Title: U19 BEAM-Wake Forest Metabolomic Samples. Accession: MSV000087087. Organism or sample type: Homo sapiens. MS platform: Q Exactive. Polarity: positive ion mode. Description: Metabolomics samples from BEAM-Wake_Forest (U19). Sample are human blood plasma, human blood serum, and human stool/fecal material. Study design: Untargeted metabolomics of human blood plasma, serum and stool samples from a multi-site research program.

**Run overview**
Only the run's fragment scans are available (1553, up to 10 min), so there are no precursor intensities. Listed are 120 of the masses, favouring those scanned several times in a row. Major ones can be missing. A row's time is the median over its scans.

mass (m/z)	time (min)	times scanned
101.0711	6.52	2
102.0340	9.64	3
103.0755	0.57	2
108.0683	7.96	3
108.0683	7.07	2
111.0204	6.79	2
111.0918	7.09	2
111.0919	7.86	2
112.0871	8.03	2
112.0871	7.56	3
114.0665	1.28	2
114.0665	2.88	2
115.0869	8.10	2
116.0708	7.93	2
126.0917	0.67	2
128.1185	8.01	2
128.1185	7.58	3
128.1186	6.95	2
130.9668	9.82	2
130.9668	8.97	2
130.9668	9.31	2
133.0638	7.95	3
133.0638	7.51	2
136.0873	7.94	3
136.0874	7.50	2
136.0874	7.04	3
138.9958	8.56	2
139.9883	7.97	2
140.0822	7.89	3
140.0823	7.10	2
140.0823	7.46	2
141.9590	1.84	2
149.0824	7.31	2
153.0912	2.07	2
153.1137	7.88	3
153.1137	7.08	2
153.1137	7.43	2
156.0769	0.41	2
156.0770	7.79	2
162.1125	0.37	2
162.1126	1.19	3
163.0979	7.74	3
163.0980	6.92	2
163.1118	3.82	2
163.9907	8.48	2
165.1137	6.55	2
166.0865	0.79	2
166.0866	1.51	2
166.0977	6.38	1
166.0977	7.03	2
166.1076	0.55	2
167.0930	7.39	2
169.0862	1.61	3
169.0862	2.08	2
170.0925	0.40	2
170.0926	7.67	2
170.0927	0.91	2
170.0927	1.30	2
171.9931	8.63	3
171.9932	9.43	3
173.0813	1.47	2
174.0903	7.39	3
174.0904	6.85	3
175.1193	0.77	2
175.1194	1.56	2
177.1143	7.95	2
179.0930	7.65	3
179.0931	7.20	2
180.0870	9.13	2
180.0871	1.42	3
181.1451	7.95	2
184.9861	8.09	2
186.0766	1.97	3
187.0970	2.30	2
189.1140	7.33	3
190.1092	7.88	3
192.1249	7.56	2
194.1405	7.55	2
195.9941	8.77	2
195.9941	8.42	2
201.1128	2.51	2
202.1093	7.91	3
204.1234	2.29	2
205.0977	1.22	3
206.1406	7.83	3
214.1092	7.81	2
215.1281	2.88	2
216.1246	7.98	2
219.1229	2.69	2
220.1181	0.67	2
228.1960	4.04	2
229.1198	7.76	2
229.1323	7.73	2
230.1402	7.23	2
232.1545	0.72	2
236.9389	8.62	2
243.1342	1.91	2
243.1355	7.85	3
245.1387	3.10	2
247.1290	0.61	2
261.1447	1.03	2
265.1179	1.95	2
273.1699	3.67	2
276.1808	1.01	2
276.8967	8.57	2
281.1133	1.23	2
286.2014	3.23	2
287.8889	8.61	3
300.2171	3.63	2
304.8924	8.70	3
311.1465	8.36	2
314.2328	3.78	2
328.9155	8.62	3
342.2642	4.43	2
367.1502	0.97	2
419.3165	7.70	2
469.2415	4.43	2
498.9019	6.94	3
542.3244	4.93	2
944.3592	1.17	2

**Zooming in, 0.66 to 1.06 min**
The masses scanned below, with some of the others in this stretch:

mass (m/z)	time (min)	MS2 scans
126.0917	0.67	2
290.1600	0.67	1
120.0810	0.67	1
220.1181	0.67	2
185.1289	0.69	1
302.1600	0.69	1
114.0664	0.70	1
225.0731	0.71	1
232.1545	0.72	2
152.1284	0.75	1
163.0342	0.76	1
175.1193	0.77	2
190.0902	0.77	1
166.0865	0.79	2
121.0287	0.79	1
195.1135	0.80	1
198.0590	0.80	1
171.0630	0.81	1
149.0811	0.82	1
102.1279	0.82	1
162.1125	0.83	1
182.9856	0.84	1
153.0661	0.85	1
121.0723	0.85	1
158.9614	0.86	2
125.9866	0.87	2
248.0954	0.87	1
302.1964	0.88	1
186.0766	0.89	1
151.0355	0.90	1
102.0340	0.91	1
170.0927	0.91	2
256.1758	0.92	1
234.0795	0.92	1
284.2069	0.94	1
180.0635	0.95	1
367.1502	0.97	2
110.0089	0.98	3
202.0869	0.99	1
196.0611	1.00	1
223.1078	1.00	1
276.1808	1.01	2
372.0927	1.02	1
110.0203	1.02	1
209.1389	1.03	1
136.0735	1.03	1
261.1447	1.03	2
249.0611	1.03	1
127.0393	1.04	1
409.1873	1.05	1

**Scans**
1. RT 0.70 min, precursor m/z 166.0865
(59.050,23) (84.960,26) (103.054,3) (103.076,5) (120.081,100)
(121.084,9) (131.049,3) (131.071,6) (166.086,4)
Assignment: Likely Phenylalanine, NC(Cc1ccccc1)C(=O)O (C9H11NO2, [M+H]+). Confidence 0.81.
Chance of each structure for C9H11NO2 [M+H]+: 0.81 Phenylalanine, NC(Cc1ccccc1)C(=O)O; 0.19 not listed
Fragment ions: 59.050 C3H7O+; 120.081 C8H10N+ phenylalanine immonium; 166.086 C9H12NO2+ precursor

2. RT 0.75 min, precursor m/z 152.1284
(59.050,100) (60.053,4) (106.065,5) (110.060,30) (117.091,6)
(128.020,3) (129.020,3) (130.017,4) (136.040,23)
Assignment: C6H18NO3+; most likely C6H14O3 as [M+NH4]+. No structure assigned. Confidence 0.94.
Chance of each structure for C6H14O3 [M+NH4]+: 0.12 poly(propylene glycol) macromolecule, CC(O)COC(C)CO; 0.07 1,1'-oxydi-2-propanol, CC(O)COCC(C)O; 0.81 not listed
Fragment ions: 59.050 C3H7O+; 117.091 C6H13O2+ (loss of H2O + NH3)

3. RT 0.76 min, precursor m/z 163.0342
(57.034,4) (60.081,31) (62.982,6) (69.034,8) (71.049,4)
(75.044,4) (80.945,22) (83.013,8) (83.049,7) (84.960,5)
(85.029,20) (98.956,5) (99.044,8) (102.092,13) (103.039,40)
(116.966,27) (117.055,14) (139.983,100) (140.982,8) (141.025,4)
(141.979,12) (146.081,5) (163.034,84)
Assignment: By mass alone: 85.029 C4H5O2+. Commonly read as 85.029 (the acylcarnitine marker), though other structures fit.

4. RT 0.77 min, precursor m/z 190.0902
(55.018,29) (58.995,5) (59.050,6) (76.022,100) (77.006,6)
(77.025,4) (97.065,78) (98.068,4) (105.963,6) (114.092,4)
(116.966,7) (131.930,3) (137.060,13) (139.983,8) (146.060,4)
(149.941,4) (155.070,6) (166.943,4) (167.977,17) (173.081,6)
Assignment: C8H16NO2S+; most likely C8H15NO2S as [M+H]+. No structure assigned. Confidence 0.73.
Fragment ions: 55.018 C3H3O+; 58.995 C2H3S+; 59.050 C3H7O+; 76.022 C2H6NS+; 77.006 C2H5OS+; 97.065 C6H9O+ (loss of C2H7NOS)

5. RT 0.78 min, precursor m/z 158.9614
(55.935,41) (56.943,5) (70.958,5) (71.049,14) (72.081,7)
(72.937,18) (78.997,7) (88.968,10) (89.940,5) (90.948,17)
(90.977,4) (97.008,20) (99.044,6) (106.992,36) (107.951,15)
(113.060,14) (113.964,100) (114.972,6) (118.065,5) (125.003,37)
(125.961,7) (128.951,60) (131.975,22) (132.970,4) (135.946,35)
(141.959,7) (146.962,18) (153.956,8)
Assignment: Likely salt cluster ion. Confidence 0.80.

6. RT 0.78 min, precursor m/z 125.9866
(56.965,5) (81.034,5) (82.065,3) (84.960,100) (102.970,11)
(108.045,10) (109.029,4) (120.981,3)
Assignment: Reads as calcium adduct ion (CaC3H4NO2+). Confidence 0.65.

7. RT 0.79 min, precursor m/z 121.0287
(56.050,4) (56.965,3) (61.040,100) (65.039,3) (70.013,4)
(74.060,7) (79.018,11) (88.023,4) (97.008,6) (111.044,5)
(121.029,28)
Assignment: Best ion formula, uncertain: C7H5O2+. This spectrum alone may not be enough to confirm it. Much of the strong signal is not assigned to this ion.

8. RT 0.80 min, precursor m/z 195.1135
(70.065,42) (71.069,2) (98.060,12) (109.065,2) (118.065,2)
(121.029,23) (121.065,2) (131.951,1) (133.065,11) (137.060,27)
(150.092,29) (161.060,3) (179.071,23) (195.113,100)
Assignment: C10H15N2O2+; most likely C10H14N2O2 as [M+H]+. No structure assigned. Confidence 0.85.
Chance of each structure for C10H14N2O2 [M+H]+: 0.48 O=C1C2CCCN2C(=O)C2CCCN12; 0.05 C=CCC1NC(=O)C2CCCN2C1=O; 0.47 not listed
Fragment ions: 70.065 C4H8N+; 98.060 C5H8NO+ (loss of C5H7NO); 118.065 C8H8N+ (loss of C2H7NO2); 121.029 C7H5O2+ (loss of C3H10N2); 121.065 C8H9O+ (loss of C2H6N2O); 133.065 C9H9O+ (loss of CH6N2O); 137.060 C8H9O2+ (loss of C2H6N2); 150.092 C9H12NO+ (loss of CH3NO); 195.113 C10H15N2O2+ precursor

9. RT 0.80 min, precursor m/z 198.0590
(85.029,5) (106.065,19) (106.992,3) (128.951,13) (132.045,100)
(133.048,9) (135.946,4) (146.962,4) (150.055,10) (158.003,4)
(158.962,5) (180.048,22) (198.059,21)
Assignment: Best ion formula, uncertain: C9H12NO2S+. Confidence 0.60.
Fragment ions: 85.029 C4H5O2+; 106.065 C7H8N+ (loss of C2H4O2S); 132.045 C8H6NO+; 150.055 C8H8NO2+ (loss of CH4S); 180.048 C9H10NOS+ (loss of H2O); 198.059 C9H12NO2S+ precursor

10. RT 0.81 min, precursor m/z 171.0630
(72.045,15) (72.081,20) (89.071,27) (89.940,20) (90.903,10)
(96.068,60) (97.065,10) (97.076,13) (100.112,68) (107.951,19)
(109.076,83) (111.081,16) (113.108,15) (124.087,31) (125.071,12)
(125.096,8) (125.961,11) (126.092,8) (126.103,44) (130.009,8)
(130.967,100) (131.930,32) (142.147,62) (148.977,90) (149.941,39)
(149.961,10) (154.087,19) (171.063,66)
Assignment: Composition C6H12NaO4+; not identified further. Another ion of the same compound would help confirm this. Much of the strong signal is not assigned to this ion.

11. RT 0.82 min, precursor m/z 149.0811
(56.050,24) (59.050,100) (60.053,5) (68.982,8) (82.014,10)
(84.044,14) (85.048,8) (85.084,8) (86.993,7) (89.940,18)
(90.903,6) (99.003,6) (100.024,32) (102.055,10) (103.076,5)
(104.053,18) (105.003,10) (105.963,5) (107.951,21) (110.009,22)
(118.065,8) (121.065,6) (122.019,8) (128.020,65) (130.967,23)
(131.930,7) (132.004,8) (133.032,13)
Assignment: C6H13O4+; most likely C6H12O4 as [M+H]+. No structure assigned. Much of the strong signal is not assigned to this ion.

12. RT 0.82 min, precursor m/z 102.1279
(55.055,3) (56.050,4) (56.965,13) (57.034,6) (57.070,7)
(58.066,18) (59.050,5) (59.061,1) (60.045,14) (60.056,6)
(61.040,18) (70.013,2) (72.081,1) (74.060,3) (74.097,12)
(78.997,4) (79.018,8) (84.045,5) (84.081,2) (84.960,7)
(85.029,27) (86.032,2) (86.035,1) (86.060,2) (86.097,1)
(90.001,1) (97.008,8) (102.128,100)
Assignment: C6H16N+; most likely C6H15N as [M+H]+. No structure assigned.

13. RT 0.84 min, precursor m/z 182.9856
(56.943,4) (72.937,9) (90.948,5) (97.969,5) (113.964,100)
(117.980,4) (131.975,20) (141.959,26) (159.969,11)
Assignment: Likely inorganic or metal-containing ion. Confidence 0.80.

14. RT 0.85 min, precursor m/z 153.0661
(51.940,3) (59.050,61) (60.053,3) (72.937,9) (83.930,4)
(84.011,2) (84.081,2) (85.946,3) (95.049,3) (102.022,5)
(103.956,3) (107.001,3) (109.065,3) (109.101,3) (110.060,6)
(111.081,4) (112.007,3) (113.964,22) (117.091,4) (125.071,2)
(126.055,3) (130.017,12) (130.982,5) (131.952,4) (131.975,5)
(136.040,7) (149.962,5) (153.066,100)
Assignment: C7H9N2O2+; most likely C7H8N2O2 as [M+H]+. No structure assigned. Confidence 0.70.
Chance of each structure for C7H8N2O2 [M+H]+: 0.17 N1-Methyl-2-pyridone-5-carboxamide, Cn1cc(C(N)=O)ccc1=O; 0.83 not listed
Fragment ions: 59.050 C3H7O+ (loss of C4H2N2O); 95.049 C6H7O+ (loss of CH2N2O); 110.060 C6H8NO+ (loss of HNCO); 126.055 C6H8NO2+ (loss of HCN); 136.040 C7H6NO2+ (loss of NH3); 153.066 C7H9N2O2+ precursor

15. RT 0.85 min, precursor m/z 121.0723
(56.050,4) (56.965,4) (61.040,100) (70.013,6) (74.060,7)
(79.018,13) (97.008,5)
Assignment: Best ion formula, uncertain: C2H9N4O2+. Confidence 0.90.

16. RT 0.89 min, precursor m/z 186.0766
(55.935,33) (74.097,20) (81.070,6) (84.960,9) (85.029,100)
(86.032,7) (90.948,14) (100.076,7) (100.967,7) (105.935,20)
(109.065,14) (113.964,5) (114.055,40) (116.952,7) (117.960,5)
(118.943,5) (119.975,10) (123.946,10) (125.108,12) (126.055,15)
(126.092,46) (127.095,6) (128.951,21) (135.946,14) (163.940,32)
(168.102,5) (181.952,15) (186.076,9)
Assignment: Likely inorganic or metal-containing ion. This scan alone may not settle the call. Confidence 0.78.

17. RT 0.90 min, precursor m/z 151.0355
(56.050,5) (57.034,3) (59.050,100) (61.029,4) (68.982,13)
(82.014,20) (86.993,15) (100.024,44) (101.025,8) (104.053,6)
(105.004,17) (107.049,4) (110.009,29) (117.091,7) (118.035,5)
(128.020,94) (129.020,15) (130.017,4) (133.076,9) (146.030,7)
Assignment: Reads as magnesium adduct ion (MgC5H7N2O2+). This scan alone may not settle the call. Confidence 0.77.

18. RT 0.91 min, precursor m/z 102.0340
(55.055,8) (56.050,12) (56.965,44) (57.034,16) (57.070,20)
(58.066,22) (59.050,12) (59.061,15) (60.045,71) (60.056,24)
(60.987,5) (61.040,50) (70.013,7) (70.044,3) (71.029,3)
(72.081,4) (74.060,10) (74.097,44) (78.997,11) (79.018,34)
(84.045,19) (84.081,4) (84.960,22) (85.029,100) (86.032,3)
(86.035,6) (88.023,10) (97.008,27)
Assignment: No annotation.

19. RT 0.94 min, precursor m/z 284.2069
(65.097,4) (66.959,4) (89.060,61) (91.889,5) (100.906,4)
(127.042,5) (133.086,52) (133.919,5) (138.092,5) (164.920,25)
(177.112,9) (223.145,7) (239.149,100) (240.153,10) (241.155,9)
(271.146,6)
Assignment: C12H30NO6+; most likely C12H26O6 as [M+NH4]+. No structure assigned. This scan alone may not settle the call. Confidence 0.81.
Chance of each structure for C12H26O6 [M+NH4]+: 0.13 3,6,9,12,15-Pentaoxaheptadecan-1-ol, CCOCCOCCOCCOCCOCCO; 0.87 not listed
Fragment ions: 89.060 C4H9O2+; 133.086 C6H13O3+; 239.149 C10H23O6+ (loss of C2H7N)

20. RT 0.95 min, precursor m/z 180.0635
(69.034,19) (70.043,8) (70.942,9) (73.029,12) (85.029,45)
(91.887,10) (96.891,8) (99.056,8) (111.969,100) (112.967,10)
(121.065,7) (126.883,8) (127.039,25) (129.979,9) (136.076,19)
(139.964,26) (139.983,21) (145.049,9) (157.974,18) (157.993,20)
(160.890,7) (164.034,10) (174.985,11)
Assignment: By mass alone: 127.039 C6H7O3+, 85.029 C4H5O2+, 73.029 C3H5O2+, 69.034 C4H5O+.

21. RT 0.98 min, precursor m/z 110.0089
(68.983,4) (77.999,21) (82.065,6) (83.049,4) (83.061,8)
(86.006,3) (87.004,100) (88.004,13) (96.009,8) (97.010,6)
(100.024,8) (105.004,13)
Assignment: Reads as magnesium adduct ion (MgC3H4NO2+). Confidence 0.94.

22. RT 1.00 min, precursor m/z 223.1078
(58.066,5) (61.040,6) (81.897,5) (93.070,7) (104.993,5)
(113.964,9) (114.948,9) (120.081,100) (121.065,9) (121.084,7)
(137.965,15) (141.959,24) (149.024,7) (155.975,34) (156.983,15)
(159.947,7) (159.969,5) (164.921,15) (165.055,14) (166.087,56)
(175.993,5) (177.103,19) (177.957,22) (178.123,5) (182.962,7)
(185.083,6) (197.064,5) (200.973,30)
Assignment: Likely Glycyl-phenylalanine, NCC(=O)NC(Cc1ccccc1)C(=O)O or a close isomer (C11H14N2O3, [M+H]+). Confidence 0.88.
Fragment ions: 58.066 C3H8N+; 93.070 C7H9+; 120.081 C8H10N+; 121.065 C8H9O+; 149.024 C8H5O3+ (loss of C3H10N2); 165.055 C9H9O3+ (loss of C2H6N2); 166.087 C9H12NO2+ (loss of C2H3NO); 177.103 C10H13N2O+ (loss of CH2O2)

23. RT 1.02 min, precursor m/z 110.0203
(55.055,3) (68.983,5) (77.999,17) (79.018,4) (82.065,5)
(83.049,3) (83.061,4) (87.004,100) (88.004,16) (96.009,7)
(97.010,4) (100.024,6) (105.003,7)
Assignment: Likely inorganic or metal-containing ion. Confidence 0.91.

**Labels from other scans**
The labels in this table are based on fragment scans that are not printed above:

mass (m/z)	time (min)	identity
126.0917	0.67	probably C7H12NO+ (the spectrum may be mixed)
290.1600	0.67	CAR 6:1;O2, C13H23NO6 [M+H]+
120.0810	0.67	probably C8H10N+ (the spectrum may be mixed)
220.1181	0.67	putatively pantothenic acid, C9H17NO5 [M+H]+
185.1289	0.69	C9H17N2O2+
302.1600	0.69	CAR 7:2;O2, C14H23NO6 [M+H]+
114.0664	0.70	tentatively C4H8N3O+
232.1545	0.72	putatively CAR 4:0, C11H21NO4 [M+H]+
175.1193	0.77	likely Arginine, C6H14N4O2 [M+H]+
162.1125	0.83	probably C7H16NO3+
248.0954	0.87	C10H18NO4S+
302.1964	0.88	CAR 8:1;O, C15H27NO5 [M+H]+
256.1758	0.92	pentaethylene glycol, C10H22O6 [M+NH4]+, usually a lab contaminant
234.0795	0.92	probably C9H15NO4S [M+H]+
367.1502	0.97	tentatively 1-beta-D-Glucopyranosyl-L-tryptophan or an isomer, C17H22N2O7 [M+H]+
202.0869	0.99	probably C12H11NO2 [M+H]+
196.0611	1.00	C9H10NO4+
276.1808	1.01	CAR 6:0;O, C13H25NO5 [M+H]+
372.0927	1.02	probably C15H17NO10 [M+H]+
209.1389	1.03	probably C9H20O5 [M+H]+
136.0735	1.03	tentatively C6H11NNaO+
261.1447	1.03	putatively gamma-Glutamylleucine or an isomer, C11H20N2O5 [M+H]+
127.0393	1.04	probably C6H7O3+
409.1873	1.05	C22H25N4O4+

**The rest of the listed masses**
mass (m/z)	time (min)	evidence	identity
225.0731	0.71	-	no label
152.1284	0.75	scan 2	probably C6H14O3 [M+NH4]+
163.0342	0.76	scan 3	no label
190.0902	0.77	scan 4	probably C8H15NO2S [M+H]+
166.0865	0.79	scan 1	likely Phenylalanine, C9H11NO2 [M+H]+
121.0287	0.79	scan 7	tentatively C7H5O2+ (the spectrum may be mixed)
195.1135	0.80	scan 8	probably C10H14N2O2 [M+H]+
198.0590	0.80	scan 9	tentatively C9H12NO2S+
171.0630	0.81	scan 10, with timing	probably [M+Na]+ of the molecule that gives 149.0811 (C6H12O4)
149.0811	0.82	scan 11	probably C6H12O4 [M+H]+ (the spectrum may be mixed)
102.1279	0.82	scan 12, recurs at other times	probably C6H15N [M+H]+ (perhaps background, or a peak's tail)
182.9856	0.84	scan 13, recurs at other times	probably an inorganic or metal-containing ion (perhaps background, or a peak's tail)
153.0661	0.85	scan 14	probably C7H8N2O2 [M+H]+
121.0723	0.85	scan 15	tentatively C2H9N4O2+
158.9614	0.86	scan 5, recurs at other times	probably a salt cluster ion (perhaps background, or a peak's tail)
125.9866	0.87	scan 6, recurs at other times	probably a calcium adduct ion (perhaps background, or a peak's tail)
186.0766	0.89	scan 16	probably an inorganic or metal-containing ion
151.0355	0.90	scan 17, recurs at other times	probably a magnesium adduct ion (perhaps background, or a peak's tail)
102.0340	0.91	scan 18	no label
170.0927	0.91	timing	probably [M+NH4]+ of the molecule that gives 153.0661 (C7H8N2O2)
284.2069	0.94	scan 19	probably C12H26O6 [M+NH4]+
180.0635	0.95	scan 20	no label
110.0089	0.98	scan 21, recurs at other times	probably a magnesium adduct ion (perhaps background, or a peak's tail)
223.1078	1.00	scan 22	likely Glycyl-phenylalanine or an isomer, C11H14N2O3 [M+H]+
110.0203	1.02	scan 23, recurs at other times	probably an inorganic or metal-containing ion (perhaps background, or a peak's tail)
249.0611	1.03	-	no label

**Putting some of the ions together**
- At 0.82 min, 2 masses probably come from one molecule, C6H12O4: 149.0811 [M+H]+ and 171.0630 [M+Na]+.
- At 0.85 min, 2 masses probably come from one molecule, C7H8N2O2: 153.0661 [M+H]+ and 170.0927 [M+NH4]+.